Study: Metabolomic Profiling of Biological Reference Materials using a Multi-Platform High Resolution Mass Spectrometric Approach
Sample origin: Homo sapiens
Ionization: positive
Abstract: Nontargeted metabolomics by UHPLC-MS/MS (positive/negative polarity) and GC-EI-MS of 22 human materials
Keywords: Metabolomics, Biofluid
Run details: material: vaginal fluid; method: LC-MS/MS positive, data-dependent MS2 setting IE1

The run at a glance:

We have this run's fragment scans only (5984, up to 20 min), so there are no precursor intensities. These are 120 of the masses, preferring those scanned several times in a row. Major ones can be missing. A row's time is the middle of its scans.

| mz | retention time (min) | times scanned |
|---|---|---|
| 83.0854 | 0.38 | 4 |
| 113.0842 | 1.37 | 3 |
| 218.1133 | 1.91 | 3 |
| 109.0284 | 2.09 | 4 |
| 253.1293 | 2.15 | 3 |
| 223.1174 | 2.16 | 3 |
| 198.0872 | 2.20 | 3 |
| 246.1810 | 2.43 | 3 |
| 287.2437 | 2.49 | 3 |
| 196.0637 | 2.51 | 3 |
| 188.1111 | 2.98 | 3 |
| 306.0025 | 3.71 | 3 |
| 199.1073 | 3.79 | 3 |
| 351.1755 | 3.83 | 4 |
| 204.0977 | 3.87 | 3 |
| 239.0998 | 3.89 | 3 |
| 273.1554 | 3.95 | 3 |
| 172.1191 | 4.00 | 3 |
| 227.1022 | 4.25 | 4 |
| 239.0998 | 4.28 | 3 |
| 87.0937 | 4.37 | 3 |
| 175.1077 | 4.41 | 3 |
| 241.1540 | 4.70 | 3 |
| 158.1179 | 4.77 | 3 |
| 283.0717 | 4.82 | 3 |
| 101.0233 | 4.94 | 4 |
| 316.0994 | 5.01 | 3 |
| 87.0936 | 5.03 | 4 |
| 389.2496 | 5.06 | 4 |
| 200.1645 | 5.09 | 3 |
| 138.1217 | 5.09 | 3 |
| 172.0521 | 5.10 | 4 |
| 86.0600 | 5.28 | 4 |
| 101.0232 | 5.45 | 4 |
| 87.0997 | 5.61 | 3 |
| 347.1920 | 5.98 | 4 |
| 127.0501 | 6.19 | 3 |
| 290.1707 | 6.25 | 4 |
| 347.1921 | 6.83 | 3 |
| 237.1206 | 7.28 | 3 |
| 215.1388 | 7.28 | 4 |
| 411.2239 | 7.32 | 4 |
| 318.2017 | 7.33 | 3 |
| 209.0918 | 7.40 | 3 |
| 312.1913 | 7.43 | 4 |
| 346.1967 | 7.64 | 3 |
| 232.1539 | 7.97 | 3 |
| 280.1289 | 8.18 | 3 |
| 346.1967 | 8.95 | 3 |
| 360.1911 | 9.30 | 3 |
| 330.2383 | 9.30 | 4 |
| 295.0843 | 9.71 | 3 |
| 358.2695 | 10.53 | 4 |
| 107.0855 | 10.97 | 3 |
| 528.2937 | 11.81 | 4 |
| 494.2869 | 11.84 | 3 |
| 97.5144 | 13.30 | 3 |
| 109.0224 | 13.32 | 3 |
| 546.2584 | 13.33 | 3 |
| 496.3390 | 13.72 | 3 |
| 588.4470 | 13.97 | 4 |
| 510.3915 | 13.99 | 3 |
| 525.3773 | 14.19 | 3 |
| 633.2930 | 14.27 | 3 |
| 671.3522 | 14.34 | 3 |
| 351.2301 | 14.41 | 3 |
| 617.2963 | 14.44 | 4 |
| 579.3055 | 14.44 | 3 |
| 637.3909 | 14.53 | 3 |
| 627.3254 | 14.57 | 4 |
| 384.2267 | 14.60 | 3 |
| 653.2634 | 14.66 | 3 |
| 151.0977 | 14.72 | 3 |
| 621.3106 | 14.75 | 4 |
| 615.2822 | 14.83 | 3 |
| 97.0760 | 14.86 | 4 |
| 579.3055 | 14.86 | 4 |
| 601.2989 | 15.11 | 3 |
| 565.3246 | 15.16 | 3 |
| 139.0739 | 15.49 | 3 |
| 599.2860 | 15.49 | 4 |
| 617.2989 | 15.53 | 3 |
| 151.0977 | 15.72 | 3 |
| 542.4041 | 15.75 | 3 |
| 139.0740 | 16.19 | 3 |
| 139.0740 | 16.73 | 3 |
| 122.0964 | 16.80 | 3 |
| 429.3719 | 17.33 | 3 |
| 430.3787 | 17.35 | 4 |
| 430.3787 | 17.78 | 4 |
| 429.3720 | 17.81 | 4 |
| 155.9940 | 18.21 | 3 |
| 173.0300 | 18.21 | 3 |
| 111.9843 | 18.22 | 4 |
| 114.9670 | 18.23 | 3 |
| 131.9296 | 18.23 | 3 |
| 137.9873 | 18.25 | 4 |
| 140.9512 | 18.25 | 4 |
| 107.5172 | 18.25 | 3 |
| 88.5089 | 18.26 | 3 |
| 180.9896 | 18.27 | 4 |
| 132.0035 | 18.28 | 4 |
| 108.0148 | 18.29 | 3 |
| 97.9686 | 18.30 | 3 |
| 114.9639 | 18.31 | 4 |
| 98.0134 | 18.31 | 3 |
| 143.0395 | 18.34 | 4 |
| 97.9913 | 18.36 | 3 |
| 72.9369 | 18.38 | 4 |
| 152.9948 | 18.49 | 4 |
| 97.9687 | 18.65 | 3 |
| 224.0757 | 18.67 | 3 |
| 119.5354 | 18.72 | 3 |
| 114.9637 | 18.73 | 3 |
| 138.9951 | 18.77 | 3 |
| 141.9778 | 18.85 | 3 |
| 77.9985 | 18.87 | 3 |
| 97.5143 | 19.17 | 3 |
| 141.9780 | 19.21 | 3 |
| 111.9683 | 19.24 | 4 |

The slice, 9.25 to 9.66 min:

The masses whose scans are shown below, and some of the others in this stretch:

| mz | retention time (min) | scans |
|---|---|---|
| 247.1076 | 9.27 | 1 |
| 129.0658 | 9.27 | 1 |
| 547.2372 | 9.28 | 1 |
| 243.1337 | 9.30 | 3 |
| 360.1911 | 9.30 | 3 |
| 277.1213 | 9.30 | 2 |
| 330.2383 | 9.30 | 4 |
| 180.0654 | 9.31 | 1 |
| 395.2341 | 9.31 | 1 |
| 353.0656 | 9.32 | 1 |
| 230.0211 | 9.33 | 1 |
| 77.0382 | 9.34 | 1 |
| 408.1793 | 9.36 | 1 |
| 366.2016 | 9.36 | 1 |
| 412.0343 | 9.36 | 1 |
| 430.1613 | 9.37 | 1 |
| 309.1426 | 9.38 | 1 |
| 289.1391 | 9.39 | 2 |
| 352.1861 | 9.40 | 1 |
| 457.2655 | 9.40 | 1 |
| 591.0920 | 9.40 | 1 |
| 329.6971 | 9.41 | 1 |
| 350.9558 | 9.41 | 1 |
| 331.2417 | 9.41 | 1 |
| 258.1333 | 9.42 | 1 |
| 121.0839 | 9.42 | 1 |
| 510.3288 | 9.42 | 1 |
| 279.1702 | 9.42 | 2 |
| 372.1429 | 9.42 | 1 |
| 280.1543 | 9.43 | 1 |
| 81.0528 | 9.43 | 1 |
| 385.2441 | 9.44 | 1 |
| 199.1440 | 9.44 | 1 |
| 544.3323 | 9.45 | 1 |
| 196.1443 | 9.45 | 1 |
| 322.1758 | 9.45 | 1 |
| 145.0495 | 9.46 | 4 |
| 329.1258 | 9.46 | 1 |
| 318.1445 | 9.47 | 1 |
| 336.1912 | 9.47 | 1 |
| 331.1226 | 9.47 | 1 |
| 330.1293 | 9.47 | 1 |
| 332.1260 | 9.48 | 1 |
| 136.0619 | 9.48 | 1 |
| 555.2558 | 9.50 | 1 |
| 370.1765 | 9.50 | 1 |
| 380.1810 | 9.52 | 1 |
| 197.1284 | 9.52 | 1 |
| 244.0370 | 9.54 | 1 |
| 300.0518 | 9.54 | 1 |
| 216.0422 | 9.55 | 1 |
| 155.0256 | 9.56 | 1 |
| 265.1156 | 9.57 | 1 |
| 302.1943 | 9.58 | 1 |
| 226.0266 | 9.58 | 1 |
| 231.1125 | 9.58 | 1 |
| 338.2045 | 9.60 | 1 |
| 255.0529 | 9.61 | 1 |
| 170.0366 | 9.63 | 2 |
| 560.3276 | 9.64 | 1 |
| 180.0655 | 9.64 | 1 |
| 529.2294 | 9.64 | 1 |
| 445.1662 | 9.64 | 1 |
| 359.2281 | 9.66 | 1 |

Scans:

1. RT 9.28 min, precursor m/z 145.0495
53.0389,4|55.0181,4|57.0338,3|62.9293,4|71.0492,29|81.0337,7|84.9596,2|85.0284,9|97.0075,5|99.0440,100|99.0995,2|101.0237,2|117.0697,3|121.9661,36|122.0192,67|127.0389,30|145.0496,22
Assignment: Composition C6H9O4+; not identified further.
Assigned peaks: m/z 53.0389 C4H5+ loss of C2H4O4; m/z 55.0181 C3H3O+ loss of C3H6O3; m/z 71.0492 C4H7O+ loss of C2H2O3; m/z 81.0337 C5H5O+ loss of CH2O2 + H2O; m/z 85.0284 C4H5O2+ loss of C2H4O2; m/z 99.0440 C5H7O2+ loss of CH2O2; m/z 127.0389 C6H7O3+ loss of H2O; m/z 145.0496 C6H9O4+ precursor

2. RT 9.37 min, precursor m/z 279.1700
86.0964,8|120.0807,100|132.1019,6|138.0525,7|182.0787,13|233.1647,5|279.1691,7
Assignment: Tentatively H-Phe-Leu-OH, CC(C)CC(NC(=O)C(N)Cc1ccccc1)C(=O)O or a related isomer (C15H22N2O3, [M+H]+). Likely class: Carboxylic acids and derivatives.
Assigned peaks: m/z 86.0964 C5H12N+; m/z 120.0807 C8H10N+; m/z 132.1019 C6H14NO2+; m/z 233.1647 C14H21N2O+ loss of CH2O2; m/z 279.1691 C15H23N2O3+ precursor

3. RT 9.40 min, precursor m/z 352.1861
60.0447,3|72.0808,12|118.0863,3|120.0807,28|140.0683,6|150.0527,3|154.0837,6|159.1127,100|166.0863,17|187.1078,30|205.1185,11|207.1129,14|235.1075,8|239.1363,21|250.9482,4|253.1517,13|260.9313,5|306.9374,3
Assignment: Tentatively Ser-Val-Phe, CC(C)C(NC(=O)C(N)CO)C(=O)NC(Cc1ccccc1)C(=O)O or a related isomer (C17H25N3O5, [M+H]+). Likely class: Polypeptides.
Assigned peaks: m/z 72.0808 C4H10N+; m/z 120.0807 C8H10N+; m/z 159.1127 C7H15N2O2+; m/z 166.0863 C9H12NO2+; m/z 187.1078 C8H15N2O3+; m/z 205.1185 C8H17N2O4+; m/z 207.1129 C11H15N2O2+; m/z 235.1075 C12H15N2O3+

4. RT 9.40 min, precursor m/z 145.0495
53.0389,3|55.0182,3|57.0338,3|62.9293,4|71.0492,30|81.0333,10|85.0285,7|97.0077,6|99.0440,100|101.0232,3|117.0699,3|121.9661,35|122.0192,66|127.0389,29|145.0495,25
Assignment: Composition C6H9O4+; not identified further.
Assigned peaks: m/z 71.0492 C4H7O+ loss of C2H2O3; m/z 81.0333 C5H5O+ loss of CH2O2 + H2O; m/z 85.0285 C4H5O2+ loss of C2H4O2; m/z 99.0440 C5H7O2+ loss of CH2O2; m/z 127.0389 C6H7O3+ loss of H2O; m/z 145.0495 C6H9O4+ precursor

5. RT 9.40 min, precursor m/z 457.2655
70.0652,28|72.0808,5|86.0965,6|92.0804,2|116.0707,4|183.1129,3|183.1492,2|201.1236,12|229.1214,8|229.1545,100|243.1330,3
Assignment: Composition C21H37N4O7+; not identified further. Likely class: Polypeptides.
Assigned peaks: m/z 70.0652 C4H8N+; m/z 72.0808 C4H10N+; m/z 86.0965 C5H12N+; m/z 201.1236 C9H17N2O3+; m/z 229.1214 C15H17O2+; m/z 229.1545 C11H21N2O3+

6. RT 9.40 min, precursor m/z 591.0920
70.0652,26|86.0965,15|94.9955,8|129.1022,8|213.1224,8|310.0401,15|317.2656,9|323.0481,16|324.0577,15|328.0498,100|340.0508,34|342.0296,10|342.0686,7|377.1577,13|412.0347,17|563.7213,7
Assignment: Fragments with one fitting formula: 129.1022 C6H13N2O+, 86.0965 C5H12N+, 70.0652 C4H8N+. Possible markers: 70.0652 (proline immonium). Formula candidates: C26H19N6O9S+, score 0.09. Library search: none.

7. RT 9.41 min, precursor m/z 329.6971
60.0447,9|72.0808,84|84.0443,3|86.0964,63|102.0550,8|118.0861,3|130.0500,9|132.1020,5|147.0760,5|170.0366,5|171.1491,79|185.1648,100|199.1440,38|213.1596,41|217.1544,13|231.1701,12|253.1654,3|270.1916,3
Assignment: Fragments with one fitting formula: 102.0550 C4H8NO2+, 86.0964 C5H12N+, 72.0808 C4H10N+, 60.0447 C2H6NO+. Possible markers: 86.0964 (leucine or isoleucine immonium). Formula: undetermined. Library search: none.

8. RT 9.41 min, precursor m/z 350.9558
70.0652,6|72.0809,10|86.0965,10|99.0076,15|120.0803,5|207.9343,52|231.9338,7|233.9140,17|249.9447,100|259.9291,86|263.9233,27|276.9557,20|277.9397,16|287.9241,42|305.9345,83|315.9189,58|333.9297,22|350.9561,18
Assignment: Reads as inorganic or metal-containing ion.

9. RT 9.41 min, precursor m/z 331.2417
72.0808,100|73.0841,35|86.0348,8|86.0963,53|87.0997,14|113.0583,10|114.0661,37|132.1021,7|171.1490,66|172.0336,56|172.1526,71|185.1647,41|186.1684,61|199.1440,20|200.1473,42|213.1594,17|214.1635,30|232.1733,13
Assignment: Tentatively Val-Leu-Val, CC(C)CC(NC(=O)C(N)C(C)C)C(=O)NC(C(=O)O)C(C)C or a related isomer (C16H31N3O4, [M+H]+). What was isolated is the M+1 isotope of that ion.

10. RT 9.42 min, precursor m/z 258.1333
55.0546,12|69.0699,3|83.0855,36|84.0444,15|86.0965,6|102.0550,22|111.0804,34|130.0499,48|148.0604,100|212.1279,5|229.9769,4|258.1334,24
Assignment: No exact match. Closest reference: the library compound, CCCC=CC(=O)NC(CCC(=O)O)C(=O)O ([M+H]+ 244.1179), shifted by +14.0157 (+CH2). 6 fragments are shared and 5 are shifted. So [M+H]+ of C12H19NO5. Reads as one more CH2 (methylated form or homolog). The formula is firmer than the structure.
Assigned peaks: m/z 69.0699 C5H9+; m/z 83.0855 C6H11+; m/z 84.0444 C4H6NO+; m/z 86.0965 C5H12N+; m/z 102.0550 C4H8NO2+; m/z 111.0804 C7H11O+; m/z 130.0499 C5H8NO3+; m/z 148.0604 C5H10NO4+; m/z 212.1279 C11H18NO3+ loss of CH2O2; m/z 258.1334 C12H20NO5+ precursor

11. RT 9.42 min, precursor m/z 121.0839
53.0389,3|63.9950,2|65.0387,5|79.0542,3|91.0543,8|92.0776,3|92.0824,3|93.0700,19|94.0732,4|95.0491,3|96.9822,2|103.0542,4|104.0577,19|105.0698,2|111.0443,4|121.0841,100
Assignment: Composition C8H10N+; not identified further. What was isolated is the M+1 isotope of that ion.

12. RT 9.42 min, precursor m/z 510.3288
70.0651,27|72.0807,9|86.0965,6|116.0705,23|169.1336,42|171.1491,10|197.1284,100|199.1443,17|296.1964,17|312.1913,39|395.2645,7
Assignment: [M+H]+ of C25H43N5O6; probably CC(C)C(N)C(=O)NC(C(=O)N1CCCC1C(=O)NC(C(=O)N1CCCC1C(=O)O)C(C)C)C(C)C or a near isomer. Likely class: Polypeptides.
Assigned peaks: m/z 70.0651 C4H8N+; m/z 72.0807 C4H10N+; m/z 86.0965 C5H12N+; m/z 116.0705 C5H10NO2+; m/z 169.1336 C9H17N2O+; m/z 171.1491 C9H19N2O+; m/z 197.1284 C10H17N2O2+; m/z 199.1443 C10H19N2O2+; m/z 296.1964 C15H26N3O3+; m/z 312.1913 C15H26N3O4+; m/z 395.2645 C20H35N4O4+

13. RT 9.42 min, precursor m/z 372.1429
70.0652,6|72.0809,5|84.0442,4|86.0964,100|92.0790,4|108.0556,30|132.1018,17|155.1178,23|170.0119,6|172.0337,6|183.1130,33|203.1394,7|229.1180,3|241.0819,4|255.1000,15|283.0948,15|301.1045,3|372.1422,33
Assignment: Fragments with one fitting formula: 155.1178 C8H15N2O+, 132.1018 C6H14NO2+, 108.0556 C5H6N3+, 86.0964 C5H12N+, 70.0652 C4H8N+. Possible markers: 86.0964 (leucine or isoleucine immonium). Formula: undetermined. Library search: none.

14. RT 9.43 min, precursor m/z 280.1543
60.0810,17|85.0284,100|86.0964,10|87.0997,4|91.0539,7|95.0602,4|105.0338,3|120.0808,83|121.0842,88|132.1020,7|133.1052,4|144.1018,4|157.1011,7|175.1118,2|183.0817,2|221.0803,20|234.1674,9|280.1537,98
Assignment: Composition C15H22NO4+; not identified further.
Assigned peaks: m/z 60.0810 C3H10N+; m/z 85.0284 C4H5O2+; m/z 86.0964 C5H12N+; m/z 91.0539 C7H7+; m/z 120.0808 C8H10N+; m/z 132.1020 C6H14NO2+; m/z 144.1018 C7H14NO2+; m/z 157.1011 C12H13+; m/z 221.0803 C12H13O4+ loss of C3H9N; m/z 280.1537 C15H22NO4+ precursor

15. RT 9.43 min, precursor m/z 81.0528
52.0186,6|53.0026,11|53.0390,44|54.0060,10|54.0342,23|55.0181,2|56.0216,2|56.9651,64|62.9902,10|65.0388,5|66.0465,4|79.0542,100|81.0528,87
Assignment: Formula: undetermined. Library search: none.

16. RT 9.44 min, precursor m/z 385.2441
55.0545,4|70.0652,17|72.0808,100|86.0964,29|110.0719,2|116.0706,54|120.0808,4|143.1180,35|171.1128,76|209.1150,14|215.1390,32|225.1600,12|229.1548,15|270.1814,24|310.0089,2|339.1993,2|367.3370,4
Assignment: Ion C18H33N4O5+, likely [M+H]+ of C18H32N4O5; structure open.
Assigned peaks: m/z 55.0545 C4H7+; m/z 70.0652 C4H8N+; m/z 72.0808 C4H10N+; m/z 86.0964 C5H12N+; m/z 116.0706 C5H10NO2+; m/z 143.1180 C7H15N2O+; m/z 171.1128 C8H15N2O2+; m/z 209.1150 C10H15N3O2+•; m/z 215.1390 C10H19N2O3+; m/z 225.1600 C12H21N2O2+; m/z 229.1548 C11H21N2O3+; m/z 270.1814 C13H24N3O3+

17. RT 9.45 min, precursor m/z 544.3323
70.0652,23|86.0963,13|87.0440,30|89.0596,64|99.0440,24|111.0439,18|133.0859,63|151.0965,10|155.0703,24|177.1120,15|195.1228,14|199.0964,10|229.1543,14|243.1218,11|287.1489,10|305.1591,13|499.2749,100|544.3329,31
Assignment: Ion formula probably C24H50NO12+.
Assigned peaks: m/z 87.0440 C4H7O2+; m/z 89.0596 C4H9O2+; m/z 99.0440 C5H7O2+; m/z 111.0439 C6H7O2+; m/z 133.0859 C6H13O3+; m/z 151.0965 C6H15O4+; m/z 155.0703 C8H11O3+; m/z 177.1120 C8H17O4+; m/z 195.1228 C8H19O5+; m/z 199.0964 C10H15O4+; m/z 243.1218 C12H19O5+; m/z 287.1489 C14H23O6+; m/z 499.2749 C22H43O12+ loss of C2H7N; m/z 544.3329 C24H50NO12+ precursor

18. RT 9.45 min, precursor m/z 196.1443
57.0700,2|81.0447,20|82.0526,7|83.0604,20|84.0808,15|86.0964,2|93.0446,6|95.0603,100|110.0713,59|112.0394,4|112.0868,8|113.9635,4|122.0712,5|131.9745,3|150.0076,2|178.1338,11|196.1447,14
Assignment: Ion C10H18N3O+, likely [M+H]+ of C10H17N3O; structure open.
Candidates for C10H17N3O [M+H]+, with the chance of each: 2-amino-1-(1H-imidazol-5-yl)-4-methylhexan-3-one, CCC(C)C(=O)C(N)Cc1cnc[nH]1 (0.25); 2-amino-1-(1H-imidazol-5-yl)heptan-3-one, CCCCC(=O)C(N)Cc1cnc[nH]1 (0.14); 2-amino-1-(1H-imidazol-5-yl)-4,4-dimethylpentan-3-one, CC(C)(C)C(=O)C(N)Cc1cnc[nH]1 (0.04); N-[2-(1H-imidazol-4-yl)ethyl]-3-methylbutanamide, CC(C)CC(=O)NCCc1c[nH]cn1 (0.03); not listed (0.54)
Assigned peaks: m/z 81.0447 C4H5N2+; m/z 83.0604 C4H7N2+; m/z 84.0808 C5H10N+; m/z 93.0446 C5H5N2+; m/z 95.0603 C5H7N2+; m/z 110.0713 C5H8N3+ loss of C5H10O; m/z 112.0868 C5H10N3+ loss of C5H8O; m/z 122.0712 C6H8N3+ loss of C4H10O; m/z 178.1338 C10H16N3+ loss of H2O; m/z 196.1447 C10H18N3O+ precursor

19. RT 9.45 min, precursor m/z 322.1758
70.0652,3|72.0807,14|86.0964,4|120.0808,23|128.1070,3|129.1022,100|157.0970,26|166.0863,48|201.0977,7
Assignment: Ion C16H24N3O4+, likely [M+H]+ of C16H23N3O4; structure open.
Assigned peaks: m/z 72.0807 C4H10N+; m/z 86.0964 C5H12N+; m/z 120.0808 C8H10N+; m/z 129.1022 C6H13N2O+; m/z 157.0970 C7H13N2O2+; m/z 166.0863 C9H12NO2+

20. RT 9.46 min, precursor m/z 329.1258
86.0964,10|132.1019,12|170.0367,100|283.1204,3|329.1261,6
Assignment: Ion C15H22ClN2O4+, likely [M+H]+ of C15H21ClN2O4; structure open. Likely class: Carboxylic acids and derivatives.
Candidates for C15H21ClN2O4 [M+H]+, with the chance of each: CC(C)CC(NC(=O)C(N)Cc1ccc(O)c(Cl)c1)C(=O)O (in silico) (0.06); CCC(C)C(NC(=O)C(N)Cc1ccc(O)c(Cl)c1)C(=O)O (in silico) (0.05); not listed (0.89)
Assigned peaks: m/z 86.0964 C5H12N+; m/z 132.1019 C6H14NO2+; m/z 170.0367 C8H9ClNO+; m/z 329.1261 C15H22ClN2O4+ precursor

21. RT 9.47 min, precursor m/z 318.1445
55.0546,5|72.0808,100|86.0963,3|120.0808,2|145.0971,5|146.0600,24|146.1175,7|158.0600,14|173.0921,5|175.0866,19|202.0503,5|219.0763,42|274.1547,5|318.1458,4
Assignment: Composition C16H20N3O4+; not identified further.
Assigned peaks: m/z 55.0546 C4H7+; m/z 72.0808 C4H10N+; m/z 145.0971 C6H13N2O2+; m/z 146.0600 C9H8NO+; m/z 158.0600 C10H8NO+; m/z 173.0921 C7H13N2O3+; m/z 175.0866 C10H11N2O+; m/z 202.0503 C11H8NO3+; m/z 219.0763 C11H11N2O3+ loss of C5H9NO; m/z 274.1547 C15H20N3O2+ loss of CO2; m/z 318.1458 C16H20N3O4+ precursor

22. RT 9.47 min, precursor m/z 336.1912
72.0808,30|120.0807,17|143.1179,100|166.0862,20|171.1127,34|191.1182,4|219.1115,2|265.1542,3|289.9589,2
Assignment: Tentatively Ala-Val-Phe, CC(N)C(=O)NC(C(=O)NC(Cc1ccccc1)C(=O)O)C(C)C or a related isomer (C17H25N3O4, [M+H]+). Likely class: Polypeptides.
Candidates for C17H25N3O4 [M+H]+, with the chance of each: Ala-Val-Phe, CC(N)C(=O)NC(C(=O)NC(Cc1ccccc1)C(=O)O)C(C)C (0.25); Val-Ala-Phe, CC(NC(=O)C(N)C(C)C)C(=O)NC(Cc1ccccc1)C(=O)O (0.07); not listed (0.68)
Assigned peaks: m/z 72.0808 C4H10N+; m/z 120.0807 C8H10N+; m/z 143.1179 C7H15N2O+; m/z 166.0862 C9H12NO2+; m/z 171.1127 C8H15N2O2+; m/z 191.1182 C11H15N2O+

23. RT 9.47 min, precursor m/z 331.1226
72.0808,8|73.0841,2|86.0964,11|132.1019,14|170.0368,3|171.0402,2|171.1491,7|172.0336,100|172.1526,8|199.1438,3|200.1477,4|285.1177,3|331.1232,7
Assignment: Ion formula probably C15H22ClN2O4+. What was isolated is the M+2 isotope of that ion.

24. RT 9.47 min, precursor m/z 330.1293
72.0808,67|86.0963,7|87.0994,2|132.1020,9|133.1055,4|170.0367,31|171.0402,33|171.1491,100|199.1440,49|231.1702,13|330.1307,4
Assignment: Ion C15H22ClN2O4+, likely [M+H]+ of C15H21ClN2O4; structure open. Likely class: Carboxylic acids and derivatives. What was isolated is the M+1 isotope of that ion.

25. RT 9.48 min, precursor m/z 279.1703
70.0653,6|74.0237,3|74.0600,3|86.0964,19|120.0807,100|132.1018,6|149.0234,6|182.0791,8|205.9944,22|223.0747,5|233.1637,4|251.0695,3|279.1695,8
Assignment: C15H22N2O3, [M+H]+: H-Phe-Leu-OH or an isomer (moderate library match). c1ccccc1CC(N)C(=O)NC(CC(C)C)C(=O)O The isomer Phenylalanylisoleucine (CCC(C)C(NC(=O)C(N)Cc1ccccc1)C(=O)O) fits about as well. (Carboxylic acids and derivatives).
Assigned peaks: m/z 70.0653 C4H8N+; m/z 86.0964 C5H12N+; m/z 120.0807 C8H10N+; m/z 132.1018 C6H14NO2+; m/z 279.1695 C15H23N2O3+ precursor

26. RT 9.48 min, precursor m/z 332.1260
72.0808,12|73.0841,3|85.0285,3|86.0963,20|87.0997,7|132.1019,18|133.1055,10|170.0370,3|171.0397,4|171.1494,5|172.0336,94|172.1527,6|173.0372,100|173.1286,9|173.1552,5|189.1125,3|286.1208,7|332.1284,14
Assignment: Fragments with one fitting formula: 173.1286 C8H17N2O2+, 171.1494 C9H19N2O+, 132.1019 C6H14NO2+, 86.0963 C5H12N+, 72.0808 C4H10N+. Possible markers: 86.0963 (leucine or isoleucine immonium). Formula: undetermined. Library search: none.

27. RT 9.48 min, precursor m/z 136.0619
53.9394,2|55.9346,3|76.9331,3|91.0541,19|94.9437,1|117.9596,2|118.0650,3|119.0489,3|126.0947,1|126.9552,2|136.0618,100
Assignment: Composition C5H6N5+; not identified further.

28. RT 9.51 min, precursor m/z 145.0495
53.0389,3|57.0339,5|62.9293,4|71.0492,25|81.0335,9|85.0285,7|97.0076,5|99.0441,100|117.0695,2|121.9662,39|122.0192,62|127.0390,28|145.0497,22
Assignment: Composition C6H9O4+; not identified further.
Assigned peaks: m/z 57.0339 C3H5O+ loss of C3H4O3; m/z 71.0492 C4H7O+ loss of C2H2O3; m/z 81.0335 C5H5O+ loss of CH2O2 + H2O; m/z 85.0285 C4H5O2+ loss of C2H4O2; m/z 99.0441 C5H7O2+ loss of CH2O2; m/z 127.0390 C6H7O3+ loss of H2O; m/z 145.0497 C6H9O4+ precursor

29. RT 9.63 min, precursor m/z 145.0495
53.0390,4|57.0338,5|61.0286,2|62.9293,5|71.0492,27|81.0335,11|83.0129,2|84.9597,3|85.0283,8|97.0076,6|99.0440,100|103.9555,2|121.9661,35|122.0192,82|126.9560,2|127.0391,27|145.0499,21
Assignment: Composition C6H9O4+; not identified further. May be an in-source fragment.
Assigned peaks: m/z 53.0390 C4H5+ loss of C2H4O4; m/z 57.0338 C3H5O+ loss of C3H4O3; m/z 71.0492 C4H7O+ loss of C2H2O3; m/z 81.0335 C5H5O+ loss of CH2O2 + H2O; m/z 85.0283 C4H5O2+ loss of C2H4O2; m/z 99.0440 C5H7O2+ loss of CH2O2; m/z 127.0391 C6H7O3+ loss of H2O; m/z 145.0499 C6H9O4+ precursor

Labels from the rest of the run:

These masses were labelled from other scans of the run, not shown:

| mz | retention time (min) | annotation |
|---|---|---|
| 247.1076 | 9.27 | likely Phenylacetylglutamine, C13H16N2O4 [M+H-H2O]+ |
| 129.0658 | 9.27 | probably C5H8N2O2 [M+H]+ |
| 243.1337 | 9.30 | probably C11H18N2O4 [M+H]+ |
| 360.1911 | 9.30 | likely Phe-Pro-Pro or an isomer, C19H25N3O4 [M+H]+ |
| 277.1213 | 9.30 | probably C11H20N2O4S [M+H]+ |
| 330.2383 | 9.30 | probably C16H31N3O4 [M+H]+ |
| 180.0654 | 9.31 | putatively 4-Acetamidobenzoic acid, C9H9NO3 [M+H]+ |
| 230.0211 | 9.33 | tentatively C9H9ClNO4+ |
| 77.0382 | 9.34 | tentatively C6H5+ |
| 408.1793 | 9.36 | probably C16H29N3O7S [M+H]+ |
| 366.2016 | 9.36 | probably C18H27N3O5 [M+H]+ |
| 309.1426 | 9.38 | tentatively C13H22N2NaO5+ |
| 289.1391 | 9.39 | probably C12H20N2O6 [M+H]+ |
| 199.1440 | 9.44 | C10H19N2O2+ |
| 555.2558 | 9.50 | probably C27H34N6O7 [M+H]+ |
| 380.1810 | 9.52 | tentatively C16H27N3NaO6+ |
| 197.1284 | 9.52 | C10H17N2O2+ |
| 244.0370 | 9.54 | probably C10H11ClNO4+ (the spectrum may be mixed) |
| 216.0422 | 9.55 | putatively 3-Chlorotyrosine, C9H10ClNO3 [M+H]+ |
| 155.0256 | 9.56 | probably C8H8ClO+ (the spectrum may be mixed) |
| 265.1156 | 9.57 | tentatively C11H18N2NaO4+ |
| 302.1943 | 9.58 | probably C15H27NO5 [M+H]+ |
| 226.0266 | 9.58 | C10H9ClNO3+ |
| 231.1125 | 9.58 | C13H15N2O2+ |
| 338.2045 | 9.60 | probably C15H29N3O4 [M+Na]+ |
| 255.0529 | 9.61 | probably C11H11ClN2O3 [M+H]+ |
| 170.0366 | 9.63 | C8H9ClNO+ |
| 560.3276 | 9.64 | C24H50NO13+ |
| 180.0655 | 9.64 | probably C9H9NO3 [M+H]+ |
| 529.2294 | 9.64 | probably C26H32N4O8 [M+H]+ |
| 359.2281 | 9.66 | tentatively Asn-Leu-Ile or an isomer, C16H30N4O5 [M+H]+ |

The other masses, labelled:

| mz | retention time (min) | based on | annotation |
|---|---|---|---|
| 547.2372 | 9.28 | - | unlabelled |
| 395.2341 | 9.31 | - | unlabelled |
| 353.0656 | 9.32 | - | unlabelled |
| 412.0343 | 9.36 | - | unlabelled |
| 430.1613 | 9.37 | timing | probably [M+Na]+ of the molecule that gives 408.1793 (C16H29N3O7S) |
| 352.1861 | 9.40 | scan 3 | tentatively Ser-Val-Phe or an isomer, C17H25N3O5 [M+H]+ |
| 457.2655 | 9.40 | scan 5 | C21H37N4O7+ |
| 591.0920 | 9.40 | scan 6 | unlabelled |
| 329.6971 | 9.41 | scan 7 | unlabelled |
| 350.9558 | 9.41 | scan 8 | probably an inorganic or metal-containing ion |
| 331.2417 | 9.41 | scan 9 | perhaps an isotope peak of C16H32N3O4+ |
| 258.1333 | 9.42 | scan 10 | probably C12H19NO5 [M+H]+ |
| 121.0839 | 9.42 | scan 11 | perhaps an isotope peak of C8H10N+ |
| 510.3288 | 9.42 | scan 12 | likely CC(C)C(N)C(=O)NC(C(=O)N1CCCC1C(=O)NC(C(=O)N1CCCC1C(=O)O)C(C)C)C(C)C or an isomer, C25H43N5O6 [M+H]+ |
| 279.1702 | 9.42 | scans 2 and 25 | tentatively H-Phe-Leu-OH or an isomer, C15H22N2O3 [M+H]+ |
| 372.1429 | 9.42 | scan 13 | unlabelled |
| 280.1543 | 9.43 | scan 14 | C15H22NO4+ |
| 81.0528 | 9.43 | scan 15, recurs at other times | unlabelled (perhaps background, or a peak's tail) |
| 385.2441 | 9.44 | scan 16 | probably C18H32N4O5 [M+H]+ |
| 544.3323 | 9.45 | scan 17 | tentatively C24H50NO12+ |
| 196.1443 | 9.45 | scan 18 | probably C10H17N3O [M+H]+ |
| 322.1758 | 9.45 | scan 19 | probably C16H23N3O4 [M+H]+ |
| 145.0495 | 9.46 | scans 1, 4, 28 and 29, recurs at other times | C6H9O4+ (perhaps background, or a peak's tail) |
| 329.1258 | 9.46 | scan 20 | probably C15H21ClN2O4 [M+H]+ |
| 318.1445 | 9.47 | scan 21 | C16H20N3O4+ |
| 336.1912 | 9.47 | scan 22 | tentatively Ala-Val-Phe or an isomer, C17H25N3O4 [M+H]+ |
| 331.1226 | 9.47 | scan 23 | perhaps an isotope peak of C15H22ClN2O4+ |
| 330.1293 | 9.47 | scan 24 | perhaps an isotope peak of C15H22ClN2O4+ |
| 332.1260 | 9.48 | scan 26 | unlabelled |
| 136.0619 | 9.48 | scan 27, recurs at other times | probably C5H6N5+ (perhaps background, or a peak's tail) |
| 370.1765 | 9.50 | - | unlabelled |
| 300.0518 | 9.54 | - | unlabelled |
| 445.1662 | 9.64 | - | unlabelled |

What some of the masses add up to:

- At 9.36 min, 2 masses probably come from one molecule, C16H29N3O7S: 408.1793 [M+H]+ and 430.1613 [M+Na]+.